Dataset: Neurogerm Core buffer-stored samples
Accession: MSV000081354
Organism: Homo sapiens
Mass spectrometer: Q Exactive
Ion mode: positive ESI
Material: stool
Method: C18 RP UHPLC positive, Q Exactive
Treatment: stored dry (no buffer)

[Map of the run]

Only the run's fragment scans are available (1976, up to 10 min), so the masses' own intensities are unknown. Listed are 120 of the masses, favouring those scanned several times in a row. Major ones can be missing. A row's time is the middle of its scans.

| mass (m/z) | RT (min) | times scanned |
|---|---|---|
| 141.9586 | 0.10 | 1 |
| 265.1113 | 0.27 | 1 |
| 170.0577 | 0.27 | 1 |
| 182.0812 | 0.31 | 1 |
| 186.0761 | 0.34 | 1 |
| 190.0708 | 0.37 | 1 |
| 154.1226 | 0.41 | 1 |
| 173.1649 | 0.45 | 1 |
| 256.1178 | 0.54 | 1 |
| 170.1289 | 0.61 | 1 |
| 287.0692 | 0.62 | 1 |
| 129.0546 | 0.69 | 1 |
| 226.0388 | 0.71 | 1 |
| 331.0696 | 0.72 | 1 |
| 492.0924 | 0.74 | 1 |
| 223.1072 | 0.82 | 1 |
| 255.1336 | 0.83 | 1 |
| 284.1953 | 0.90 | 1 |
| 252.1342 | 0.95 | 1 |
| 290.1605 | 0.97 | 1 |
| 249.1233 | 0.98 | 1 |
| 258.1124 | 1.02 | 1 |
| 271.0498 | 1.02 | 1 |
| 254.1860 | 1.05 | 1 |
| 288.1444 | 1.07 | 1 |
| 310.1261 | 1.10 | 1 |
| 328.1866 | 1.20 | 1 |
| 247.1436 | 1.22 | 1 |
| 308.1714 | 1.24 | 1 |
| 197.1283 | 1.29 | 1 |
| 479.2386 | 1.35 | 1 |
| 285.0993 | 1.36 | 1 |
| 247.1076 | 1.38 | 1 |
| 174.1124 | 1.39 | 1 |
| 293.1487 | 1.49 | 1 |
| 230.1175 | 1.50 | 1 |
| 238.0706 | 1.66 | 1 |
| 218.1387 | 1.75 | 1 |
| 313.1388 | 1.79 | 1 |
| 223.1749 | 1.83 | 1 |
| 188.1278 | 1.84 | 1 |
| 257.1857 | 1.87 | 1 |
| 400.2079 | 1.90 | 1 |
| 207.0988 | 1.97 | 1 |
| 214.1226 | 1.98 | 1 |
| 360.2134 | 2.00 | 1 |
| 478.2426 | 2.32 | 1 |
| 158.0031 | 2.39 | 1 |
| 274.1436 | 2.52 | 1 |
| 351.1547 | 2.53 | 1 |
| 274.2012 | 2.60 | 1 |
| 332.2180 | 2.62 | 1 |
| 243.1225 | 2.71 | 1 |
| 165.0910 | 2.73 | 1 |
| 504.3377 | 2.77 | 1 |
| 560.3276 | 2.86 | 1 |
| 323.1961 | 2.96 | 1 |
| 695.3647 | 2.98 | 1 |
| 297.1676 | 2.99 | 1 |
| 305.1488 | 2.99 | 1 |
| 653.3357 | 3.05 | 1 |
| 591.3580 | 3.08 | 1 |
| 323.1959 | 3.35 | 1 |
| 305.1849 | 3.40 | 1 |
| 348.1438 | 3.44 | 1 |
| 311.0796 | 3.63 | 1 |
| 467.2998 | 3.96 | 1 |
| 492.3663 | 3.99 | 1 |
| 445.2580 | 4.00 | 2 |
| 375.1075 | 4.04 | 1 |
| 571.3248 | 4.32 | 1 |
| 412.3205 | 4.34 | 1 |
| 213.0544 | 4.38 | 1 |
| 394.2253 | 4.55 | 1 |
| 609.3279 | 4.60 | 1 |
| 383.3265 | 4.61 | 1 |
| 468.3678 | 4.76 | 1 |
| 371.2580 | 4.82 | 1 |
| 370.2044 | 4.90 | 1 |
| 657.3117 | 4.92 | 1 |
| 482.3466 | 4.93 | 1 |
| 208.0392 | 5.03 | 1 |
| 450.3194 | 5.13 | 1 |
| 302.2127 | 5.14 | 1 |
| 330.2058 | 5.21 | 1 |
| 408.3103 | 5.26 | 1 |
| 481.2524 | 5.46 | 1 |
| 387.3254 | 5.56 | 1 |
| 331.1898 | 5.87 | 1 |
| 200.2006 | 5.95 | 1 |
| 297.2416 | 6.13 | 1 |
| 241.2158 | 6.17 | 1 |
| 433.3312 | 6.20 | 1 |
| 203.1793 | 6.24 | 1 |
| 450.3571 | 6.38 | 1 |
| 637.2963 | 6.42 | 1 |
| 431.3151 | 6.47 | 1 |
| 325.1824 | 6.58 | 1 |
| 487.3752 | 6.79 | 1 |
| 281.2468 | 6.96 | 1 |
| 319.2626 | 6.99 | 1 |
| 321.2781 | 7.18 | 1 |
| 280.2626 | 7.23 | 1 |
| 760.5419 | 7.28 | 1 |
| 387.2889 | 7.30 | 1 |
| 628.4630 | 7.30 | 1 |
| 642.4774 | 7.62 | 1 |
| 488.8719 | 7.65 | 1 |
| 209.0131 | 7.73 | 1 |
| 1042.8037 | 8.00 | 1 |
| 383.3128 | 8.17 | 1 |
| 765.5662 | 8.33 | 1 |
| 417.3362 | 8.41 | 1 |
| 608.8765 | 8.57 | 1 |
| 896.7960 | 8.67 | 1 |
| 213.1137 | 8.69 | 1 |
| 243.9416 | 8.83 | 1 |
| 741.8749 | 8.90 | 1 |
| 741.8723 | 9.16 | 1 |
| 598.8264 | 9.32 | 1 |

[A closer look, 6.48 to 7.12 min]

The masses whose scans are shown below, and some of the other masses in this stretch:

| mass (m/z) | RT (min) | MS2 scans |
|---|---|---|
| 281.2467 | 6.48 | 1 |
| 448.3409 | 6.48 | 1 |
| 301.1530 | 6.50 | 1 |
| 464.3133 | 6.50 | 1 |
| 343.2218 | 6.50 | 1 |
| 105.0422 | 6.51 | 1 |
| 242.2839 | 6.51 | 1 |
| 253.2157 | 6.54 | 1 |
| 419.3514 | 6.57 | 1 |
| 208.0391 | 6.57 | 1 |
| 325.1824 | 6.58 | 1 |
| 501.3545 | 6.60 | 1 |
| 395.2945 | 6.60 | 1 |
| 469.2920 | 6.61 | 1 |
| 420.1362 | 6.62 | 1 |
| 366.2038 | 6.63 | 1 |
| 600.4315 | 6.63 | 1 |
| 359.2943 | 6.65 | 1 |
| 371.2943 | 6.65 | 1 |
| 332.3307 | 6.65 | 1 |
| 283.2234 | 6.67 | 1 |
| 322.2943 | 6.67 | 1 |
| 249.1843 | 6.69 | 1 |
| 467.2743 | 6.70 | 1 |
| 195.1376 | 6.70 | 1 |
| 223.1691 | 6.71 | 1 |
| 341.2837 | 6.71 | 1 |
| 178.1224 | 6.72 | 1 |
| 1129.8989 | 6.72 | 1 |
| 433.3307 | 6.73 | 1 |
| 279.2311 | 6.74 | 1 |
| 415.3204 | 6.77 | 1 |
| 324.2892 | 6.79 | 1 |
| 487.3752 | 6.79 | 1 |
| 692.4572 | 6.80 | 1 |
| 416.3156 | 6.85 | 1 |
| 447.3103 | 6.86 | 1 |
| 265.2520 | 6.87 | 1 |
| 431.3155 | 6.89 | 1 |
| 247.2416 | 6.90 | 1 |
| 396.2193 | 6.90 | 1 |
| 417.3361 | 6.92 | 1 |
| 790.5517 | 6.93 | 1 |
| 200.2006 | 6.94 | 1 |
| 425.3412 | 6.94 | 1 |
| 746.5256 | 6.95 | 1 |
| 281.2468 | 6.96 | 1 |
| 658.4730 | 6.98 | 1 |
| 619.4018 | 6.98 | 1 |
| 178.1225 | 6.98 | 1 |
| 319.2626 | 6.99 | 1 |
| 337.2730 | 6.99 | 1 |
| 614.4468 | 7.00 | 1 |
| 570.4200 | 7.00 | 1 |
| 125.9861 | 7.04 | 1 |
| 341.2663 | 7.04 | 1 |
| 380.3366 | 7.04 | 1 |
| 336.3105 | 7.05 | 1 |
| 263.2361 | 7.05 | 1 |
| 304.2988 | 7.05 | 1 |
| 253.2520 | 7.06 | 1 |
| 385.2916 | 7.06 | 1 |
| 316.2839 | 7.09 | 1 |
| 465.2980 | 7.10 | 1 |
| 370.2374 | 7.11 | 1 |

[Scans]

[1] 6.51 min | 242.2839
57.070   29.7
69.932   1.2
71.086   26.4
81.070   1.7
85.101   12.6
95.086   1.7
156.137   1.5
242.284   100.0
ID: The ion is C16H36N+. Likely class: Organonitrogen compounds.
Assigned peaks:
- 57.070: C4H9+
- 71.086: C5H11+
- 85.101: C6H13+
- 242.284: C16H36N+ precursor

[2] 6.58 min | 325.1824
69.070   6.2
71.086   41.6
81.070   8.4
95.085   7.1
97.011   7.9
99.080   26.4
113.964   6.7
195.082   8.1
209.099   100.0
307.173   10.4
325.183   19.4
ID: C18H29O3S+; most likely C18H28O3S as [M+H]+. No structure assigned.
Assigned peaks:
- 69.070: C5H9+
- 71.086: C5H11+
- 81.070: C6H9+
- 95.085: C7H11+
- 97.011: C5H5S+
- 99.080: C6H11O+
- 209.099: C12H17OS+
- 307.173: C18H27O2S+
- 325.183: C18H29O3S+ precursor
Ranked candidates for C18H28O3S [M+H]+:
- CCCCCC(=O)c1ccc(CCCCCCCC(=O)O)s1 (in silico): 0.13
- something else: 0.87

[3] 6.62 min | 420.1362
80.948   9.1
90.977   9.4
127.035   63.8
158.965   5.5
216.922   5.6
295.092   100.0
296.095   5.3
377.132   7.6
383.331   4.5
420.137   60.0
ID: [M+H]+ of C20H19F2N3O5: Dolutegravir, CC1CCOC2Cn3cc(C(=O)NCc4ccc(F)cc4F)c(=O)c(O)c3C(=O)N12, or an isomer much like it. Likely class: Pyridines and derivatives.
Assigned peaks:
- 295.092: C19H13F2O+
- 377.132: C19H19F2N2O4+
- 420.137: C20H20F2N3O5+ precursor
Ranked candidates for C20H19F2N3O5 [M+H]+:
- Dolutegravir, CC1CCOC2Cn3cc(C(=O)NCc4ccc(F)cc4F)c(=O)c(O)c3C(=O)N12: 0.47
- COc1c2n(cc(C(=O)NCc3ccc(F)cc3F)c1=O)CC1OCC(C)N1C2=O: 0.04
- something else: 0.49

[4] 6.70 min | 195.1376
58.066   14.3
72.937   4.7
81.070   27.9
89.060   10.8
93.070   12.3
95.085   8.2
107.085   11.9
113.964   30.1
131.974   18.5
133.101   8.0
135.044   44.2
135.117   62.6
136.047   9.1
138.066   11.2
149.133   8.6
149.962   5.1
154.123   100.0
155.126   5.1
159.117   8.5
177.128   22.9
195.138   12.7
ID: C12H19O2+; most likely C12H18O2 as [M+H]+. No structure assigned.

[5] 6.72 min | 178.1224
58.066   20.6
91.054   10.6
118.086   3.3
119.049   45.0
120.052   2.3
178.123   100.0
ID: The ion is C11H16NO+. Likely class: Benzene and substituted derivatives.
Assigned peaks:
- 58.066: C3H8N+
- 91.054: C7H7+
- 119.049: C8H7O+
- 178.123: C11H16NO+ precursor
Ranked candidates for C11H16NO [M]+:
- (3-formylphenyl)methyl-trimethylazanium, C[N+](C)(C)Cc1cccc(C=O)c1: 0.34
- (2-formylphenyl)methyl-trimethylazanium, C[N+](C)(C)Cc1ccccc1C=O: 0.27
- trimethyl(phenacyl)azanium, C[N+](C)(C)CC(=O)c1ccccc1: 0.16
- (4-formylphenyl)methyl-trimethylazanium, C[N+](C)(C)Cc1ccc(C=O)cc1: 0.04
- something else: 0.19

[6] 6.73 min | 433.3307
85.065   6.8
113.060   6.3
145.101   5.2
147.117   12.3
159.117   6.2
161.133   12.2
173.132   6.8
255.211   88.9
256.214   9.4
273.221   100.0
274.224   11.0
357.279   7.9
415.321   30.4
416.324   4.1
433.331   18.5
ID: Tentatively Barbourgenin, CC1C2C(CC3C4CCC5CC(O)CCC5(C)C4CCC32C)OC12CCC(CO)CO2 or a related isomer (C27H44O4, [M+H]+).
Assigned peaks:
- 85.065: C5H9O+
- 113.060: C6H9O2+
- 145.101: C11H13+
- 147.117: C11H15+
- 159.117: C12H15+
- 161.133: C12H17+
- 173.132: C13H17+
- 255.211: C19H27+
- 273.221: C19H29O+
- 357.279: C24H37O2+
- 415.321: C27H43O3+
- 433.331: C27H45O4+ precursor

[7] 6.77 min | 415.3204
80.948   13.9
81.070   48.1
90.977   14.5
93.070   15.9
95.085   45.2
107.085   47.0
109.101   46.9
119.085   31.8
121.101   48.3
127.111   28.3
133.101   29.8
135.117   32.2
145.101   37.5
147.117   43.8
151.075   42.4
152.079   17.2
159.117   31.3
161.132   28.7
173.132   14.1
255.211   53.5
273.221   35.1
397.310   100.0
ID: Elutes with scan 6, and the two masses fit one molecule, C27H44O4, as [M+H]+ there and [M+H-H2O]+ here. The ion is then C27H43O3+.
Assigned peaks:
- 81.070: C6H9+
- 93.070: C7H9+
- 95.085: C7H11+
- 107.085: C8H11+
- 109.101: C8H13+
- 119.085: C9H11+
- 121.101: C9H13+
- 127.111: C8H15O+
- 133.101: C10H13+
- 135.117: C10H15+
- 145.101: C11H13+
- 147.117: C11H15+
- 151.075: C9H11O2+
- 159.117: C12H15+
- 161.132: C12H17+
- 173.132: C13H17+
- 255.211: C19H27+
- 397.310: C27H41O2+

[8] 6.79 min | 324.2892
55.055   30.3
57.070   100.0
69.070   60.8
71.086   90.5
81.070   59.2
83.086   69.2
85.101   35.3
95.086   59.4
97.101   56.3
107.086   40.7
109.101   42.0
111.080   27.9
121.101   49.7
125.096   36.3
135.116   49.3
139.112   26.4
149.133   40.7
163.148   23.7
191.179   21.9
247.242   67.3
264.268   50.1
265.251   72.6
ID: The ion is C20H38NO2+.
Assigned peaks:
- 55.055: C4H7+
- 57.070: C4H9+
- 69.070: C5H9+
- 71.086: C5H11+
- 81.070: C6H9+
- 83.086: C6H11+
- 85.101: C6H13+
- 95.086: C7H11+
- 97.101: C7H13+
- 107.086: C8H11+
- 109.101: C8H13+
- 111.080: C7H11O+
- 121.101: C9H13+
- 125.096: C8H13O+
- 135.116: C10H15+
- 139.112: C9H15O+
- 149.133: C11H17+
- 163.148: C12H19+
- 191.179: C14H23+
- 247.242: C18H31+
- 264.268: C18H34N+

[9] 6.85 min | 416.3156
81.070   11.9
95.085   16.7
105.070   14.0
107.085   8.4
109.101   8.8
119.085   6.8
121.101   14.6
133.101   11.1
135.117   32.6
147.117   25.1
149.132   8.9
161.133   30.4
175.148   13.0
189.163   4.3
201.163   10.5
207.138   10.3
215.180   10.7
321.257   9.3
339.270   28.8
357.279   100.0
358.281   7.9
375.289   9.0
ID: The ion is C26H42NO3+. Likely class: Steroids and steroid derivatives.
Assigned peaks:
- 81.070: C6H9+
- 95.085: C7H11+
- 105.070: C8H9+
- 107.085: C8H11+
- 109.101: C8H13+
- 119.085: C9H11+
- 121.101: C9H13+
- 133.101: C10H13+
- 135.117: C10H15+
- 147.117: C11H15+
- 149.132: C11H17+
- 161.133: C12H17+
- 175.148: C13H19+
- 189.163: C14H21+
- 201.163: C15H21+
- 207.138: C13H19O2+
- 215.180: C16H23+
- 321.257: C24H33+
- 357.279: C24H37O2+
- 375.289: C24H39O3+

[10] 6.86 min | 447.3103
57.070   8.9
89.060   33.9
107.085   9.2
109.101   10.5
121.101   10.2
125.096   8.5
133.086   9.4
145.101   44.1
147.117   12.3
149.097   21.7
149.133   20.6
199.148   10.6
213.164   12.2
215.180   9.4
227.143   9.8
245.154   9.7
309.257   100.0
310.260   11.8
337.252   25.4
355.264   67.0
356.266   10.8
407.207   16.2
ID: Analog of 12-Ketolithocholic acid (CC(CCC(=O)O)C1CCC2C3CCC4CC(O)CCC4(C)C3CC(=O)C12C); mass difference +56.0262, +C3H4O. Formula C27H42O5, [M+H]+. The scaffold is a hypothesis.
Assigned peaks:
- 107.085: C8H11+
- 109.101: C8H13+
- 121.101: C9H13+
- 145.101: C11H13+
- 147.117: C11H15+
- 149.097: C10H13O+
- 149.133: C11H17+
- 199.148: C15H19+
- 213.164: C16H21+
- 215.180: C16H23+
- 227.143: C16H19O+
- 245.154: C16H21O2+
- 309.257: C23H33+
- 337.252: C24H33O+
- 355.264: C24H35O2+

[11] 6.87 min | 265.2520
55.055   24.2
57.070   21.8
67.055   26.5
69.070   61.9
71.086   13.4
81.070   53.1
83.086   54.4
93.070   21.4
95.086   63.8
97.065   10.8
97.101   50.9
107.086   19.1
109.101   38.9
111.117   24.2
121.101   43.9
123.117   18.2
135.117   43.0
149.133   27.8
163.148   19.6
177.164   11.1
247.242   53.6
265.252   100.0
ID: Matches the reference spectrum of FA 18:1: C18H34O2, ion [M+H-H2O]+. The chain is known only by its carbons and double bonds. Class: fatty acid.
Assigned peaks:
- 55.055: C4H7+
- 57.070: C4H9+
- 67.055: C5H7+
- 69.070: C5H9+
- 71.086: C5H11+
- 81.070: C6H9+
- 83.086: C6H11+
- 93.070: C7H9+
- 95.086: C7H11+
- 97.065: C6H9O+
- 97.101: C7H13+
- 107.086: C8H11+
- 109.101: C8H13+
- 111.117: C8H15+
- 121.101: C9H13+
- 123.117: C9H15+
- 135.117: C10H15+
- 149.133: C11H17+
- 163.148: C12H19+
- 177.164: C13H21+
- 247.242: C18H31+
- 265.252: C18H33O+ precursor

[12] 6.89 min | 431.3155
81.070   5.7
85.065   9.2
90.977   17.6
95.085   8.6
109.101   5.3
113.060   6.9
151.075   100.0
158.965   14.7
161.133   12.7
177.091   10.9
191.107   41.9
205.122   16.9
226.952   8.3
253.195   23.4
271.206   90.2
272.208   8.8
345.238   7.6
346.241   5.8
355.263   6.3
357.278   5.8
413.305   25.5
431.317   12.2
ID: The ion is C27H43O4+.
Assigned peaks:
- 81.070: C6H9+
- 85.065: C5H9O+
- 95.085: C7H11+
- 109.101: C8H13+
- 113.060: C6H9O2+
- 151.075: C9H11O2+
- 161.133: C12H17+
- 177.091: C11H13O2+
- 191.107: C12H15O2+
- 205.122: C13H17O2+
- 253.195: C19H25+
- 271.206: C19H27O+
- 355.263: C24H35O2+
- 357.278: C24H37O2+
- 413.305: C27H41O3+
- 431.317: C27H43O4+ precursor

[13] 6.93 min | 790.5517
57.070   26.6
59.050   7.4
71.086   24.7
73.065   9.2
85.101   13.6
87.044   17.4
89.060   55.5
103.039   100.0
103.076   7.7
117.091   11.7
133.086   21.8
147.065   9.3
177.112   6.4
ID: C38H80NO15+; most likely C38H76O15 as [M+NH4]+. No structure assigned. Likely class: Carboxylic acids and derivatives.
Assigned peaks:
- 57.070: C4H9+
- 59.050: C3H7O+
- 71.086: C5H11+
- 73.065: C4H9O+
- 85.101: C6H13+
- 87.044: C4H7O2+
- 89.060: C4H9O2+
- 103.039: C4H7O3+
- 103.076: C5H11O2+
- 117.091: C6H13O2+
- 133.086: C6H13O3+
- 147.065: C6H11O4+
- 177.112: C8H17O4+
Ranked candidates for C38H76O15 [M+NH4]+:
- CCCCCCCCCCCCOCCOCCOCCOCCOCCOCCOCCOCCOCCOCCOCCOCCOCC(=O)O: 0.44
- CCCCCCCCCCCCOCCOCCOC(=O)COCCOCCOCCOCCOCCOCCOCCOCCOCCOCCO (in silico): 0.05
- something else: 0.51

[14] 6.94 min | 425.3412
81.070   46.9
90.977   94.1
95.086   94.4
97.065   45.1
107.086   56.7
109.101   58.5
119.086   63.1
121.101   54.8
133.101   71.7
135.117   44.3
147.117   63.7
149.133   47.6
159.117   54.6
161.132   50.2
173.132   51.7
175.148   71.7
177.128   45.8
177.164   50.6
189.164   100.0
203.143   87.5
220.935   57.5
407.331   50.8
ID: The ion is C29H45O2+.
Assigned peaks:
- 81.070: C6H9+
- 95.086: C7H11+
- 97.065: C6H9O+
- 107.086: C8H11+
- 109.101: C8H13+
- 119.086: C9H11+
- 121.101: C9H13+
- 133.101: C10H13+
- 135.117: C10H15+
- 147.117: C11H15+
- 149.133: C11H17+
- 159.117: C12H15+
- 161.132: C12H17+
- 173.132: C13H17+
- 175.148: C13H19+
- 177.128: C12H17O+
- 177.164: C13H21+
- 189.164: C14H21+
- 203.143: C14H19O+
- 407.331: C29H43O+

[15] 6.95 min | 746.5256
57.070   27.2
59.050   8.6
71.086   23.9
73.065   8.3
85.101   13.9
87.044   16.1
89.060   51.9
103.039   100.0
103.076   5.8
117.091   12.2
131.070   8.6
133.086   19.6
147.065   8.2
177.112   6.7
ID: C36H76NO14+; most likely C36H72O14 as [M+NH4]+. No structure assigned. Likely class: Carboxylic acids and derivatives.
Assigned peaks:
- 57.070: C4H9+
- 59.050: C3H7O+
- 71.086: C5H11+
- 73.065: C4H9O+
- 85.101: C6H13+
- 87.044: C4H7O2+
- 89.060: C4H9O2+
- 103.039: C4H7O3+
- 103.076: C5H11O2+
- 117.091: C6H13O2+
- 131.070: C6H11O3+
- 133.086: C6H13O3+
- 147.065: C6H11O4+
- 177.112: C8H17O4+
Ranked candidates for C36H72O14 [M+NH4]+:
- CCCCCCCCCCCCOCCOCCOCCOCCOCCOCCOCCOCCOCCOCCOCCOCC(=O)O: 0.49
- CCCCCCCCCCCCOCCOCCOC(=O)COCCOCCOCCOCCOCCOCCOCCOCCOCCO (in silico): 0.04
- something else: 0.47

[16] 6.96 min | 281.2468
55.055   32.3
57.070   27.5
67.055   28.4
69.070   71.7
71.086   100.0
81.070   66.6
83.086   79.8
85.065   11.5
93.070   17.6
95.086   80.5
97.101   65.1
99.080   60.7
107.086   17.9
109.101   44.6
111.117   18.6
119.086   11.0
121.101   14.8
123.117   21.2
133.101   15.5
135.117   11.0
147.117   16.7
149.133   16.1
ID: The ion is C18H33O2+. Likely class: Fatty Acyls.
Assigned peaks:
- 55.055: C4H7+
- 57.070: C4H9+
- 67.055: C5H7+
- 69.070: C5H9+
- 71.086: C5H11+
- 81.070: C6H9+
- 83.086: C6H11+
- 85.065: C5H9O+
- 93.070: C7H9+
- 95.086: C7H11+
- 97.101: C7H13+
- 99.080: C6H11O+
- 107.086: C8H11+
- 109.101: C8H13+
- 111.117: C8H15+
- 119.086: C9H11+
- 121.101: C9H13+
- 123.117: C9H15+
- 133.101: C10H13+
- 135.117: C10H15+
- 147.117: C11H15+
- 149.133: C11H17+

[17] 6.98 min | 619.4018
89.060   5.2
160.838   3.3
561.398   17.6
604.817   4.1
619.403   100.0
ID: Tentatively CCCCCCCCCCCCOCCOCCOCCOCCOCCOCCOCCOCCOCC(=O)O or a related isomer (C30H60O11, [M+Na]+). This ion alone may not settle the call.
Assigned peaks:
- 89.060: C4H9O2+
- 619.403: C30H60NaO11+ precursor

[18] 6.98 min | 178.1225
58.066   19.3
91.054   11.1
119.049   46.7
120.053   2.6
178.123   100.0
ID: The ion is C11H16NO+. Likely class: Benzene and substituted derivatives.
Assigned peaks:
- 58.066: C3H8N+
- 91.054: C7H7+
- 119.049: C8H7O+
- 178.123: C11H16NO+ precursor
Ranked candidates for C11H16NO [M]+:
- (3-formylphenyl)methyl-trimethylazanium, C[N+](C)(C)Cc1cccc(C=O)c1: 0.34
- (2-formylphenyl)methyl-trimethylazanium, C[N+](C)(C)Cc1ccccc1C=O: 0.27
- trimethyl(phenacyl)azanium, C[N+](C)(C)CC(=O)c1ccccc1: 0.16
- (4-formylphenyl)methyl-trimethylazanium, C[N+](C)(C)Cc1ccc(C=O)cc1: 0.04
- something else: 0.19

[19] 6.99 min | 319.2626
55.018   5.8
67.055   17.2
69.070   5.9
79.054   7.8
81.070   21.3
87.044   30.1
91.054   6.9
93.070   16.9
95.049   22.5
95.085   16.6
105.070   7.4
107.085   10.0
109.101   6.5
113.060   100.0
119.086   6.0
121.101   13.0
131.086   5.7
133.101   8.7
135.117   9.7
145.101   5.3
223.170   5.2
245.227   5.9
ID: The ion is C21H35O2+.
Assigned peaks:
- 55.018: C3H3O+
- 67.055: C5H7+
- 69.070: C5H9+
- 79.054: C6H7+
- 81.070: C6H9+
- 87.044: C4H7O2+
- 91.054: C7H7+
- 93.070: C7H9+
- 95.049: C6H7O+
- 95.085: C7H11+
- 105.070: C8H9+
- 107.085: C8H11+
- 109.101: C8H13+
- 113.060: C6H9O2+
- 119.086: C9H11+
- 121.101: C9H13+
- 131.086: C10H11+
- 133.101: C10H13+
- 135.117: C10H15+
- 145.101: C11H13+
- 223.170: C14H23O2+
- 245.227: C18H29+

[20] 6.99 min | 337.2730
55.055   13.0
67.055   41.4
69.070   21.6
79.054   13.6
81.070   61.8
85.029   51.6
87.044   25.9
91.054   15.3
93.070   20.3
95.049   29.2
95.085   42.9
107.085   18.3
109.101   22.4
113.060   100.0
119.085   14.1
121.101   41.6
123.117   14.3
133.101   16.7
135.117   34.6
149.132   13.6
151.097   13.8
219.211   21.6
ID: Tentative composition C21H37O3+. This ion alone may not settle the call.
Assigned peaks:
- 55.055: C4H7+
- 67.055: C5H7+
- 69.070: C5H9+
- 79.054: C6H7+
- 81.070: C6H9+
- 85.029: C4H5O2+
- 87.044: C4H7O2+
- 91.054: C7H7+
- 93.070: C7H9+
- 95.049: C6H7O+
- 95.085: C7H11+
- 107.085: C8H11+
- 109.101: C8H13+
- 113.060: C6H9O2+
- 119.085: C9H11+
- 121.101: C9H13+
- 123.117: C9H15+
- 133.101: C10H13+
- 135.117: C10H15+
- 149.132: C11H17+
- 219.211: C16H27+

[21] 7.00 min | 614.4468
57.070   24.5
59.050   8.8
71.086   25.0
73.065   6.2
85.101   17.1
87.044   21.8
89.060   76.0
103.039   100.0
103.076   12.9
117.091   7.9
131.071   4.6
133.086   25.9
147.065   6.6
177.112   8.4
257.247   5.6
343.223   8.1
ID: Elutes with scan 17, and the two masses fit one molecule, C30H60O11, as [M+Na]+ there and [M+NH4]+ here. [M+NH4]+ of C30H60O11; probably CCCCCCCCCCCCOCCOCCOCCOCCOCCOCCOCCOCCOCC(=O)O or a near isomer. Likely class: Carboxylic acids and derivatives.
Assigned peaks:
- 57.070: C4H9+
- 59.050: C3H7O+
- 71.086: C5H11+
- 73.065: C4H9O+
- 85.101: C6H13+
- 87.044: C4H7O2+
- 89.060: C4H9O2+
- 103.039: C4H7O3+
- 103.076: C5H11O2+
- 117.091: C6H13O2+
- 131.071: C6H11O3+
- 133.086: C6H13O3+
- 147.065: C6H11O4+
- 177.112: C8H17O4+
- 257.247: C16H33O2+

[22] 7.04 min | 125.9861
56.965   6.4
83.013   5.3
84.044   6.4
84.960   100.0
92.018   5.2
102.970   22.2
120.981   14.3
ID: Reads as calcium adduct ion (CaC3H4NO2+).

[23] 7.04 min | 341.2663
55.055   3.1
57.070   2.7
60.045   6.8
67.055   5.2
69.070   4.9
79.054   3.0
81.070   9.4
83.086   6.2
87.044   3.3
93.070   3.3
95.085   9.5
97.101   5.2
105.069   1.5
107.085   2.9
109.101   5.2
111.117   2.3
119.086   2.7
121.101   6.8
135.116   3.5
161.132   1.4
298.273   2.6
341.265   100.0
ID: Low-mass fragments fit 135.116 C10H15+, 121.101 C9H13+, 119.086 C9H11+, 111.117 C8H15+, 109.101 C8H13+, 107.085 C8H11+, 105.069 C8H9+, 97.101 C7H13+, 95.085 C7H11+, 93.070 C7H9+, 87.044 C4H7O2+, 83.086 C6H11+, 81.070 C6H9+, 79.054 C6H7+, 69.070 C5H9+, 67.055 C5H7+, 60.045 C2H6NO+, 57.070 C4H9+, 55.055 C4H7+. Formula: undetermined. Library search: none.

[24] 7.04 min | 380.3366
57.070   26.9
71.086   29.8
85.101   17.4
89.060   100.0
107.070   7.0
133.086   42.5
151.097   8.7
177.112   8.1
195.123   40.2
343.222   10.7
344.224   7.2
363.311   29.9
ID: [M+NH4]+ of C20H42O5; probably 3,6,9,12-Tetraoxatetracosan-1-ol, CCCCCCCCCCCCOCCOCCOCCOCCO or a near isomer. Likely class: Organooxygen compounds.
Assigned peaks:
- 57.070: C4H9+
- 71.086: C5H11+
- 85.101: C6H13+
- 107.070: C4H11O3+
- 151.097: C6H15O4+
- 195.123: C8H19O5+
- 363.311: C20H43O5+

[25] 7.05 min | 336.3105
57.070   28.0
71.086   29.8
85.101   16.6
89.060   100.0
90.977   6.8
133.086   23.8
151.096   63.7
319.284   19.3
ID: [M+NH4]+ of C18H38O4; probably Triethylene Glycol Monododecyl Ether, CCCCCCCCCCCCOCCOCCOCCO or a near isomer. Likely class: Organooxygen compounds.
Assigned peaks:
- 57.070: C4H9+
- 71.086: C5H11+
- 85.101: C6H13+
- 151.096: C6H15O4+
- 319.284: C18H39O4+

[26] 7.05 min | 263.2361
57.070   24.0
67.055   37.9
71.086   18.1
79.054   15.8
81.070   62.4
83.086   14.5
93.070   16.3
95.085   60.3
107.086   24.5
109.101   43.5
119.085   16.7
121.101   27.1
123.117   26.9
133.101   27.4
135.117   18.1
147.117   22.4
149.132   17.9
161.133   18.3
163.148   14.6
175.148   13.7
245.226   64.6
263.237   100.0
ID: The ion is C18H31O+. Likely class: Fatty Acyls.
Assigned peaks:
- 57.070: C4H9+
- 67.055: C5H7+
- 71.086: C5H11+
- 79.054: C6H7+
- 81.070: C6H9+
- 83.086: C6H11+
- 93.070: C7H9+
- 95.085: C7H11+
- 107.086: C8H11+
- 109.101: C8H13+
- 119.085: C9H11+
- 121.101: C9H13+
- 123.117: C9H15+
- 133.101: C10H13+
- 135.117: C10H15+
- 147.117: C11H15+
- 149.132: C11H17+
- 161.133: C12H17+
- 163.148: C12H19+
- 175.148: C13H19+
- 245.226: C18H29+
- 263.237: C18H31O+ precursor

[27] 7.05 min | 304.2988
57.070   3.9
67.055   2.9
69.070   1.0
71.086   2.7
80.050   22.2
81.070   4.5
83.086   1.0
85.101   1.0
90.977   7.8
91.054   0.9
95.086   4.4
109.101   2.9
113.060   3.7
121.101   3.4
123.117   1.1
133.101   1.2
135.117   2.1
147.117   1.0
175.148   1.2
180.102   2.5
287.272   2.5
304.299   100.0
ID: [M]+ of C21H38N; probably Cetylpyridinium, CCCCCCCCCCCCCCCC[n+]1ccccc1 or a near isomer. Likely class: Pyridines and derivatives. A better scan would help confirm this.
Assigned peaks:
- 57.070: C4H9+
- 67.055: C5H7+
- 69.070: C5H9+
- 71.086: C5H11+
- 80.050: C5H6N+
- 81.070: C6H9+
- 83.086: C6H11+
- 85.101: C6H13+
- 91.054: C7H7+
- 95.086: C7H11+
- 109.101: C8H13+
- 121.101: C9H13+
- 123.117: C9H15+
- 133.101: C10H13+
- 135.117: C10H15+
- 147.117: C11H15+
- 175.148: C13H19+
- 287.272: C21H35+
- 304.299: C21H38N+ precursor

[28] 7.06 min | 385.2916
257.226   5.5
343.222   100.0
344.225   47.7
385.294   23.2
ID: Comes out with scan 24, and together they fit one molecule, C20H42O5, as [M+NH4]+ there and [M+Na]+ here. That would make the ion C20H42NaO5+.

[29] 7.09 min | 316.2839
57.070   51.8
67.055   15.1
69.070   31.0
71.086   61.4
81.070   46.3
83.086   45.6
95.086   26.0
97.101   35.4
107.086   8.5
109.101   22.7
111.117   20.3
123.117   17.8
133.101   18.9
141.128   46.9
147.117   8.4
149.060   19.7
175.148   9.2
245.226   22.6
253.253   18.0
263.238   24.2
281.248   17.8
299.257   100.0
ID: The ion is C18H38NO3+. Likely class: Fatty Acyls.
Assigned peaks:
- 57.070: C4H9+
- 67.055: C5H7+
- 69.070: C5H9+
- 71.086: C5H11+
- 81.070: C6H9+
- 83.086: C6H11+
- 95.086: C7H11+
- 97.101: C7H13+
- 107.086: C8H11+
- 109.101: C8H13+
- 111.117: C8H15+
- 123.117: C9H15+
- 133.101: C10H13+
- 141.128: C9H17O+
- 147.117: C11H15+
- 245.226: C18H29+
- 253.253: C17H33O+
- 263.238: C18H31O+
- 281.248: C18H33O2+
- 299.257: C18H35O3+

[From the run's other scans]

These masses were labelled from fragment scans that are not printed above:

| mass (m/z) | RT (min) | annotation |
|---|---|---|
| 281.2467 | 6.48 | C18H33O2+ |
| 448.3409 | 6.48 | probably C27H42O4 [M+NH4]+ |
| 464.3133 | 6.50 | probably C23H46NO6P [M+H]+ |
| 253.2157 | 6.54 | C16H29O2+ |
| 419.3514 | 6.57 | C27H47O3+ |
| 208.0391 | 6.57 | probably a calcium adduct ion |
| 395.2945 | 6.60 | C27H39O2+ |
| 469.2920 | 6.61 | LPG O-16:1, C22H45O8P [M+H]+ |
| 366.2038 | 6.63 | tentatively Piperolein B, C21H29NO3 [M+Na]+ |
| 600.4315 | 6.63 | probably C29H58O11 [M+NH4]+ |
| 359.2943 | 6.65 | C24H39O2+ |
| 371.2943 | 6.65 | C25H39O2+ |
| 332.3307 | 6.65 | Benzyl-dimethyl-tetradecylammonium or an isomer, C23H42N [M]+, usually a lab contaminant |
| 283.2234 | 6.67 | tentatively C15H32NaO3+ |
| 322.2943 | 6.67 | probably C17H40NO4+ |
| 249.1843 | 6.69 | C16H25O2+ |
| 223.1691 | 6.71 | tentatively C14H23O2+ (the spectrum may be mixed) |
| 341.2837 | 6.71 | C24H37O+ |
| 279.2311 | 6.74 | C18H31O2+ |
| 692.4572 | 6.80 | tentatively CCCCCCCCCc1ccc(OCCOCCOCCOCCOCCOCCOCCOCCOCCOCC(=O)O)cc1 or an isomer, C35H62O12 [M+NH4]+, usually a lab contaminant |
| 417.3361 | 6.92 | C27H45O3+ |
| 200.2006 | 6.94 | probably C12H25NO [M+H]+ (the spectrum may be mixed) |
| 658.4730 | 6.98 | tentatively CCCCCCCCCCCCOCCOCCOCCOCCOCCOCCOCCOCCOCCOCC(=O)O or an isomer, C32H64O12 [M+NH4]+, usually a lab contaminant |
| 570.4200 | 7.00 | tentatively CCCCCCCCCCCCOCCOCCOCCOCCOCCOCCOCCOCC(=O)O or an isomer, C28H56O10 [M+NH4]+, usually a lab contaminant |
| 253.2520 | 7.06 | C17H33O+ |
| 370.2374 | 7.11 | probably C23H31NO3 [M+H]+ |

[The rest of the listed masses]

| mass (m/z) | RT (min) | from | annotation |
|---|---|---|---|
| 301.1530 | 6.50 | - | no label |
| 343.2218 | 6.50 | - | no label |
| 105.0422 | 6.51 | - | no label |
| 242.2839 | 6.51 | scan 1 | C16H36N+ |
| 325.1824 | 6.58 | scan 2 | probably C18H28O3S [M+H]+ |
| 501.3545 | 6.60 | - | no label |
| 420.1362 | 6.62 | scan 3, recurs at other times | Dolutegravir or an isomer, C20H19F2N3O5 [M+H]+ (perhaps background, or a peak's tail) |
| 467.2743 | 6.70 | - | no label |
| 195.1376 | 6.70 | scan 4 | probably C12H18O2 [M+H]+ |
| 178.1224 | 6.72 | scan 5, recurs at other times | C11H16NO+ (perhaps background, or a peak's tail) |
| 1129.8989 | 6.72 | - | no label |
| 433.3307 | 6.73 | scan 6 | tentatively Barbourgenin or an isomer, C27H44O4 [M+H]+ |
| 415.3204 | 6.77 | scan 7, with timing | probably [M+H-H2O]+ of the molecule that gives 433.3307 (tentatively Barbourgenin or an isomer) |
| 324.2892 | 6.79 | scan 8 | C20H38NO2+ |
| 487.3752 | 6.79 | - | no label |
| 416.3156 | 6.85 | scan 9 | C26H42NO3+ |
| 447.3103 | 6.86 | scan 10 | probably C27H42O5 [M+H]+ |
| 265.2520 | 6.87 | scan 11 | putatively FA 18:1, C18H34O2 [M+H-H2O]+ |
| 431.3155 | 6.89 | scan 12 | C27H43O4+ |
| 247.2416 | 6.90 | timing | probably [M+H-2H2O]+ of the molecule that gives 265.2520 (putatively FA 18:1) |
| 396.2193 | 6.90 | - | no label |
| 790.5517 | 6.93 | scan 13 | probably C38H76O15 [M+NH4]+ |
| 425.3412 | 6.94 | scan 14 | C29H45O2+ |
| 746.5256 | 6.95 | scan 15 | probably C36H72O14 [M+NH4]+ |
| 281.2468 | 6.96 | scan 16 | C18H33O2+ |
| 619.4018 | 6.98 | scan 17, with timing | probably [M+Na]+ of the molecule that gives 614.4468 (likely CCCCCCCCCCCCOCCOCCOCCOCCOCCOCCOCCOCCOCC(=O)O or an isomer), usually a lab contaminant |
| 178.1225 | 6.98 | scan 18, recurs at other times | C11H16NO+ (perhaps background, or a peak's tail) |
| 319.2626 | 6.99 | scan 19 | C21H35O2+ |
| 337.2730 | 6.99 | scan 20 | tentatively C21H37O3+ |
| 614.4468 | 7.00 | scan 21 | likely CCCCCCCCCCCCOCCOCCOCCOCCOCCOCCOCCOCCOCC(=O)O or an isomer, C30H60O11 [M+NH4]+, usually a lab contaminant |
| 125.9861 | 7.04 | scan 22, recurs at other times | probably a calcium adduct ion (perhaps background, or a peak's tail) |
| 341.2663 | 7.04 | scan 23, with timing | probably [M+Na]+ of the molecule that gives 336.3105 (likely Triethylene Glycol Monododecyl Ether or an isomer), usually a lab contaminant |
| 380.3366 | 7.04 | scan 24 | likely 3,6,9,12-Tetraoxatetracosan-1-ol or an isomer, C20H42O5 [M+NH4]+, usually a lab contaminant |
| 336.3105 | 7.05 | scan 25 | likely Triethylene Glycol Monododecyl Ether or an isomer, C18H38O4 [M+NH4]+, usually a lab contaminant |
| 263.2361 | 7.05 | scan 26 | C18H31O+ |
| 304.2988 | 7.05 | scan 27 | likely Cetylpyridinium or an isomer, C21H38N [M]+, usually a lab contaminant |
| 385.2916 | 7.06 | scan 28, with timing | probably [M+Na]+ of the molecule that gives 380.3366 (likely 3,6,9,12-Tetraoxatetracosan-1-ol or an isomer), usually a lab contaminant |
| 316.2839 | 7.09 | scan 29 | C18H38NO3+ |
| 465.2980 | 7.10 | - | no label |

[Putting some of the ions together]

- At 6.73 min, 2 masses probably come from one molecule, tentatively Barbourgenin or an isomer (C27H44O4): 433.3307 [M+H]+ and 415.3204 [M+H-H2O]+.
- At 6.87 min, 2 masses probably come from one molecule, putatively FA 18:1 (C18H34O2): 265.2520 [M+H-H2O]+ and 247.2416 [M+H-2H2O]+.
- At 7.00 min, 2 masses probably come from one molecule, likely CCCCCCCCCCCCOCCOCCOCCOCCOCCOCCOCCOCCOCC(=O)O or an isomer (C30H60O11), usually a lab contaminant: 614.4468 [M+NH4]+ and 619.4018 [M+Na]+.
- At 7.04 min, 2 masses probably come from one molecule, likely 3,6,9,12-Tetraoxatetracosan-1-ol or an isomer (C20H42O5), usually a lab contaminant: 380.3366 [M+NH4]+ and 385.2916 [M+Na]+.
- At 7.05 min, 2 masses probably come from one molecule, likely Triethylene Glycol Monododecyl Ether or an isomer (C18H38O4), usually a lab contaminant: 336.3105 [M+NH4]+ and 341.2663 [M+Na]+.